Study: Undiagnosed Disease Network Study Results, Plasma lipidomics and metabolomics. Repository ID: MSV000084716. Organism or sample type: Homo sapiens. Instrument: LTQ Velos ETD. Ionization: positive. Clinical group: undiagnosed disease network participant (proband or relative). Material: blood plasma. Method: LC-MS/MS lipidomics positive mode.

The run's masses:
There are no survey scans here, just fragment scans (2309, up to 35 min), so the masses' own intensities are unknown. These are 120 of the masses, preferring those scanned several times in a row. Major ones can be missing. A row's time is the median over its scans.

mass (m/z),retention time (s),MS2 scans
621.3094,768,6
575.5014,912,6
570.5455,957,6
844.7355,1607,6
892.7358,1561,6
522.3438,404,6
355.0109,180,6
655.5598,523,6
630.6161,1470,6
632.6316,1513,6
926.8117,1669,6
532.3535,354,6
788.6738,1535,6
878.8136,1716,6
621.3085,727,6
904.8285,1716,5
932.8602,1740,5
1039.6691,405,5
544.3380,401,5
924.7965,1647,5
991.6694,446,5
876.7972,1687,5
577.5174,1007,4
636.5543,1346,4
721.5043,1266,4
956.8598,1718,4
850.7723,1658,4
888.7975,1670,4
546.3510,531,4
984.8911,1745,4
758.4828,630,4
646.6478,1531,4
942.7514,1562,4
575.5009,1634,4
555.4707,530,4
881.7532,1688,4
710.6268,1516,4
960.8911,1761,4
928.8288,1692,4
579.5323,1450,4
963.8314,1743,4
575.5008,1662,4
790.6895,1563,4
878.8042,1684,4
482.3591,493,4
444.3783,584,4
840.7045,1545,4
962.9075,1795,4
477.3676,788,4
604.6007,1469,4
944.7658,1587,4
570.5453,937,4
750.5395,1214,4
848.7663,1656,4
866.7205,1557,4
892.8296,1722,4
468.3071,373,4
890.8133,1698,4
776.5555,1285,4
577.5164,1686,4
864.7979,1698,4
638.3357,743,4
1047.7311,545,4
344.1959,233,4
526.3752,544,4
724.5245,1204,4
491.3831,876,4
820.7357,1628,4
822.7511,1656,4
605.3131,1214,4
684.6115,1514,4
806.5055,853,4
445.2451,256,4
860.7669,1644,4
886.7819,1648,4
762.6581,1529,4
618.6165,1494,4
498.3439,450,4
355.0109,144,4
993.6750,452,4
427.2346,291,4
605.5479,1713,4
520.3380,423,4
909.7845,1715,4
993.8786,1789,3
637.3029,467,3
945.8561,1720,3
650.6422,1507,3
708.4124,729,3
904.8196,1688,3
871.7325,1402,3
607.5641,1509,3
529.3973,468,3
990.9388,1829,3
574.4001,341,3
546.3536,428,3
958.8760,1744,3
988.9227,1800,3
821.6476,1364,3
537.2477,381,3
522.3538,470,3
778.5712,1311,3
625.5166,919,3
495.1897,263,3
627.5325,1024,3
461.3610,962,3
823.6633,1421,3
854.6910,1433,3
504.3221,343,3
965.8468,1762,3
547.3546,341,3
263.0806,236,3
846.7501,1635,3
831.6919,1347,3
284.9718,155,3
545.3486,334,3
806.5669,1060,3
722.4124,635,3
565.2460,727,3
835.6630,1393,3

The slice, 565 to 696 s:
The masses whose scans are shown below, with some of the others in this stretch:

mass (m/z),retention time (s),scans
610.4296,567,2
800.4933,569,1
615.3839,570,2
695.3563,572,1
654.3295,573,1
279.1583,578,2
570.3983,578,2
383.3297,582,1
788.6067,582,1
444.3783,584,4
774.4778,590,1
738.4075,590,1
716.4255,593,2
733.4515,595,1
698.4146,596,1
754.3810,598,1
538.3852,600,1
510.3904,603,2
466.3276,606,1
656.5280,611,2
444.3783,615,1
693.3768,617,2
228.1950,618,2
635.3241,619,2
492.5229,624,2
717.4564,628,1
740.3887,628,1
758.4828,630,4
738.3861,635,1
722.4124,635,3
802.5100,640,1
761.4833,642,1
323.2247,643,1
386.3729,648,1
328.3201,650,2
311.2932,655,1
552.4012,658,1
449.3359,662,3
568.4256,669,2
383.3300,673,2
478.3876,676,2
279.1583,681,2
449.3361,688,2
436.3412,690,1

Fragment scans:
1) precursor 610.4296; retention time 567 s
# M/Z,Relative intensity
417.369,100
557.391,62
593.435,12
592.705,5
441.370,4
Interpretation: Best ion formula, uncertain: C34H60NO8+.

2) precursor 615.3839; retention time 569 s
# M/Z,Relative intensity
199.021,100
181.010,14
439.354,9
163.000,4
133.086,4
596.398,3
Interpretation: Best ion formula, uncertain: C34H56NaO8+.
Assigned peaks: 181.010 C6H6NaO5+ | 199.021 C6H8NaO6+ | 439.354 C28H48NaO2+

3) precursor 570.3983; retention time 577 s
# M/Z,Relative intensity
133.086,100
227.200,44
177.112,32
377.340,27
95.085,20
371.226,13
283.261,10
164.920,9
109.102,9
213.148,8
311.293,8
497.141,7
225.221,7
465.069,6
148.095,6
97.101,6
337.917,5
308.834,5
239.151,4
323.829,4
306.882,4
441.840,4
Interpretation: Candidate ion formulas, none certain: C31H56NO8+, score 0.59. Assuming C31H56NO8+: peaks explained: 377.340 C25H45O2+, 311.293 C20H39O2+, 227.200 C14H27O2+, 225.221 C15H29O+, 213.148 C12H21O3+, 109.102 C8H13+, 97.101 C7H13+, 95.085 C7H11+.

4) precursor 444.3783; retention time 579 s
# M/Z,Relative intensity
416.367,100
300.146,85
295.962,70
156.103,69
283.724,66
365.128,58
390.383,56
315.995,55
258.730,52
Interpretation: Likely siloxane background ion. A better scan would help confirm this.

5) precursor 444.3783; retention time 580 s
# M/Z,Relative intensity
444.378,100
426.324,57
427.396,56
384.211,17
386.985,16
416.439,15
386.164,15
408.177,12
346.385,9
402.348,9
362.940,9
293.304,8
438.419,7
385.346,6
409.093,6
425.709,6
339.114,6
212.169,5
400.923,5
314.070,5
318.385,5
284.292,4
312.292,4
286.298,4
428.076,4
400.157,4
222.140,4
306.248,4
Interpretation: Likely siloxane background ion. A better scan would help confirm this.

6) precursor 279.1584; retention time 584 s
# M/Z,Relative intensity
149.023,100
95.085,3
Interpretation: Tentatively Dibutyl phthalate, CCCCOC(=O)c1ccccc1C(=O)OCCCC or a related isomer (C16H22O4, [M+H]+). Likely class: Benzene and substituted derivatives.
Assigned peaks: 149.023 C8H5O3+

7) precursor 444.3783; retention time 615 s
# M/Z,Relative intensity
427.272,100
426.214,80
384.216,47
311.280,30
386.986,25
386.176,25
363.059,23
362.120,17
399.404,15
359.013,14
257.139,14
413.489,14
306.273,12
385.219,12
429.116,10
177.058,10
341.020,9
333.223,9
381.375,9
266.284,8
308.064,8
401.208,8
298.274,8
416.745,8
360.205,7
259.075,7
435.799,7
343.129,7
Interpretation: Likely siloxane background ion. A better scan would help confirm this.

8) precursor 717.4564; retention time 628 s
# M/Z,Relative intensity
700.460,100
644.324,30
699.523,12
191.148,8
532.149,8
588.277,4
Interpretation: Best ion formula, uncertain: C42H61N4O6+. A better scan would help confirm this.

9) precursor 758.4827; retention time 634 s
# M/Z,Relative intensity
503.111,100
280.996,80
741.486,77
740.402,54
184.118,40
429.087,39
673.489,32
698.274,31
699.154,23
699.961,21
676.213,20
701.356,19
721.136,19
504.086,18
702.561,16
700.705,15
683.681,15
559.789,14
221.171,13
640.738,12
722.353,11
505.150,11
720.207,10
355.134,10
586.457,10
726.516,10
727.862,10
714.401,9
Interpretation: Best ion formula, uncertain: C44H64N5O6+. This ion alone may not settle the call.

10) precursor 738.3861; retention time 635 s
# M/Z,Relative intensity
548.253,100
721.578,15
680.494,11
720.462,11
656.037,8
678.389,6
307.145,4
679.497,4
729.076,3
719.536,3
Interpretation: Tentatively Antioxidant TH-1790, Cc1cc(C(C)(C)C)c(O)c(C)c1Cn1c(=O)n(Cc2c(C)cc(C(C)(C)C)c(O)c2C)c(=O)n(Cc2c(C)cc(C(C)(C)C)c(O)c2C)c1=O (C42H57N3O6, [M+K]+). This ion alone may not settle the call.
Assigned peaks: 307.145 C19H24KO+

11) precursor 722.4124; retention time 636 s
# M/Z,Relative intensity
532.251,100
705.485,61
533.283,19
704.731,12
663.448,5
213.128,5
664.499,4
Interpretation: Elutes with scan 10, and the two masses fit one molecule, C42H57N3O6, as [M+K]+ there and [M+Na]+ here. The ion is then C42H57N3NaO6+.

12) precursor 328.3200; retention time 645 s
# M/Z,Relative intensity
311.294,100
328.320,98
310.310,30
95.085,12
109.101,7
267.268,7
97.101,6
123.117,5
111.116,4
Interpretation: [M+H]+ of C20H41NO2; probably NAE 18:0, CCCCCCCCCCCCCCCCCC(=O)NCCO or a near isomer. Likely class: Organonitrogen compounds.
Assigned peaks: 95.085 C7H11+ | 97.101 C7H13+ | 109.101 C8H13+ | 123.117 C9H15+ | 267.268 C18H35O+ (loss of C2H7NO) | 310.310 C20H40NO+ (loss of H2O) | 311.294 C20H39O2+ (loss of NH3) | 328.320 C20H42NO2+ precursor

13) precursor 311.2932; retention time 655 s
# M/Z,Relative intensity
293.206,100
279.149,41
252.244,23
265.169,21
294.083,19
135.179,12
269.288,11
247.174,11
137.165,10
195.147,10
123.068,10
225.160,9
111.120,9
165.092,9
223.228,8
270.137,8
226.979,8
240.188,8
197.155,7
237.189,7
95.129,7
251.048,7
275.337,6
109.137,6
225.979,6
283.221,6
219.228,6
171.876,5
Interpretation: Appears at about the same time as scan 12, and the two masses fit one molecule, C20H41NO2, as [M+H]+ there and [M+H-NH3]+ here. So this ion is probably C20H39O2+.

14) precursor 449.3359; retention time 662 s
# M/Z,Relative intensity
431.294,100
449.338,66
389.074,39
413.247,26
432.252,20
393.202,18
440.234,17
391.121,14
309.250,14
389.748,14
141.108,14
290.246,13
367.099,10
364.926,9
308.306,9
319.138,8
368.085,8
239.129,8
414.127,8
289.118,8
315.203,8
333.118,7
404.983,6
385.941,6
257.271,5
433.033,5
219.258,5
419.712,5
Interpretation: Best ion formula, uncertain: C26H45N2O4+. A better scan would help confirm this. Much of the strong signal is not assigned to this ion.

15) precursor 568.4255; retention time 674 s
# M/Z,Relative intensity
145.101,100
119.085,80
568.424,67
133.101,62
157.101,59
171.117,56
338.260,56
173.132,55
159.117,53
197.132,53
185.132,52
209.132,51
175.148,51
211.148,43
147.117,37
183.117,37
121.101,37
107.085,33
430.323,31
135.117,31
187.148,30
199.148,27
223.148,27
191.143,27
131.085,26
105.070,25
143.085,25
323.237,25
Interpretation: Fragments with one fitting formula: 173.132 C13H17+, 171.117 C13H15+, 159.117 C12H15+, 157.101 C12H13+, 147.117 C11H15+, 145.101 C11H13+, 143.085 C11H11+, 135.117 C10H15+, 133.101 C10H13+, 131.085 C10H11+, 121.101 C9H13+, 119.085 C9H11+, 107.085 C8H11+, 105.070 C8H9+. Candidate ion formulas, none certain: C36H59NO2P+, score 0.17.

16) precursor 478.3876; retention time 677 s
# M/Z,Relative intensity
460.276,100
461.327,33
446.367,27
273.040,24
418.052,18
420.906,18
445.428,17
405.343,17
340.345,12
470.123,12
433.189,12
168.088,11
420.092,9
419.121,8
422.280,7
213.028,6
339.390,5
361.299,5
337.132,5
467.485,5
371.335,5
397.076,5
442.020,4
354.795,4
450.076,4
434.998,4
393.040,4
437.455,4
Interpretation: Best ion formula, uncertain: C29H52NO4+. Much of the strong signal is not assigned to this ion.

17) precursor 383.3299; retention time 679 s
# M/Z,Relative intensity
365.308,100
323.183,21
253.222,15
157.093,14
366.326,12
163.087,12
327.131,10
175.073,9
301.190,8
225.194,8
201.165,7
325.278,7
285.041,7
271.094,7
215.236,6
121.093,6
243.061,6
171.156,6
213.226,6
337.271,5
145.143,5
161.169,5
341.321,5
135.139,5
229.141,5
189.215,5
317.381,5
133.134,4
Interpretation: Best ion formula, uncertain: C27H43O+. This ion alone may not settle the call.

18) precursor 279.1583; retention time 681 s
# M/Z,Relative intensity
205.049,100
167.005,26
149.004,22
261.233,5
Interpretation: Ion formula C16H23O4+; adduct and structure open. A better scan would help confirm this. Much of the strong signal is not assigned to this ion.

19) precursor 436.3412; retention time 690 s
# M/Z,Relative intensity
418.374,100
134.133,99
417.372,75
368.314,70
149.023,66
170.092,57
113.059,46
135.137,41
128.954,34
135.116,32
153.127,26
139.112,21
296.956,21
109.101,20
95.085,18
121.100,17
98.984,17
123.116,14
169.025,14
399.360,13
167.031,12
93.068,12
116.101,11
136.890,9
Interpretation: Best ion formula, uncertain: C26H46NO4+.

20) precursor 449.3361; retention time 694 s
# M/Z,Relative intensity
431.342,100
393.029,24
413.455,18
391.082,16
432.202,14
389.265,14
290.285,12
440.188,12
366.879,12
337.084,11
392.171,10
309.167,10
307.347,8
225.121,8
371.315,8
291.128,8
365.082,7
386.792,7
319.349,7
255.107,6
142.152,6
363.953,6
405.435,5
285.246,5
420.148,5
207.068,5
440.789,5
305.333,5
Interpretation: Best ion formula, uncertain: C26H45N2O4+. A better scan would help confirm this. Much of the strong signal is not assigned to this ion.

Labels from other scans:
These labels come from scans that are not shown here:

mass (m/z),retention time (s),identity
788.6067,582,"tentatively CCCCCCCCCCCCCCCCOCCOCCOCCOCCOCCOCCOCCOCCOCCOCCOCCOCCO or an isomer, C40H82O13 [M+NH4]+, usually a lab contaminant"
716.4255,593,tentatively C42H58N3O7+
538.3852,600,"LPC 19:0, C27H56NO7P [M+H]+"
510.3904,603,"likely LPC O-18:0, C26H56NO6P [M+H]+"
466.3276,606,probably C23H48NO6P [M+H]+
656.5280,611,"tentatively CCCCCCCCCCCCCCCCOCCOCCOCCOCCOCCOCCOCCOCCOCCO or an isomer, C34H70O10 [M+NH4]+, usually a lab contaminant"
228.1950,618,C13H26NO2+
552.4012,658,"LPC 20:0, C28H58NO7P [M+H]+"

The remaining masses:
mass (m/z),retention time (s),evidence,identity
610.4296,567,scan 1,tentatively C34H60NO8+
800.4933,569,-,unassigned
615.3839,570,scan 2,tentatively C34H56NaO8+
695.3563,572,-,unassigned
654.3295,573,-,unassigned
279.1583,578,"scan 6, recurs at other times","tentatively Dibutyl phthalate or an isomer, C16H22O4 [M+H]+, usually a lab contaminant (perhaps background, or a peak's tail)"
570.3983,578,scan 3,unassigned
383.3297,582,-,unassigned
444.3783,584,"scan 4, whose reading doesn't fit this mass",unassigned
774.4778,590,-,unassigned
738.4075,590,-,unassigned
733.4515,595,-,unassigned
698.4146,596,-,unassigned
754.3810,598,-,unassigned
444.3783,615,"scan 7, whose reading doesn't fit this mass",unassigned
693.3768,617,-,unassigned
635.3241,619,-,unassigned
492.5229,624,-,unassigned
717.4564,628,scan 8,tentatively C42H61N4O6+
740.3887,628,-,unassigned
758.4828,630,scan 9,tentatively C44H64N5O6+
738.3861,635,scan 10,"tentatively Antioxidant TH-1790, C42H57N3O6 [M+K]+, usually a lab contaminant"
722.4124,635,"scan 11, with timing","probably [M+Na]+ of the molecule that gives 738.3861 (tentatively Antioxidant TH-1790), usually a lab contaminant"
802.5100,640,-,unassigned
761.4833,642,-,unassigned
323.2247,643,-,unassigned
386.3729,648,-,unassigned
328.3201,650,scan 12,"likely NAE 18:0 or an isomer, C20H41NO2 [M+H]+"
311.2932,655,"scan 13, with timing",probably [M+H-NH3]+ of the molecule that gives 328.3201 (likely NAE 18:0 or an isomer)
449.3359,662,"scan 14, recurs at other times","tentatively C26H45N2O4+ (the spectrum may be mixed) (perhaps background, or a peak's tail)"
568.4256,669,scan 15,unassigned
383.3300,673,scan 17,tentatively C27H43O+
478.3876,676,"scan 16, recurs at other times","tentatively C29H52NO4+ (the spectrum may be mixed) (perhaps background, or a peak's tail)"
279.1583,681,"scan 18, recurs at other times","probably C16H23O4+ (the spectrum may be mixed) (perhaps background, or a peak's tail)"
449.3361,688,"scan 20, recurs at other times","tentatively C26H45N2O4+ (the spectrum may be mixed) (perhaps background, or a peak's tail)"
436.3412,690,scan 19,tentatively C26H46NO4+

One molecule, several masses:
- At 635 s, 2 masses probably come from one molecule, tentatively Antioxidant TH-1790 (C42H57N3O6), usually a lab contaminant: 738.3861 [M+K]+ and 722.4124 [M+Na]+.
- At 650 s, 2 masses probably come from one molecule, likely NAE 18:0 or an isomer (C20H41NO2): 328.3201 [M+H]+ and 311.2932 [M+H-NH3]+.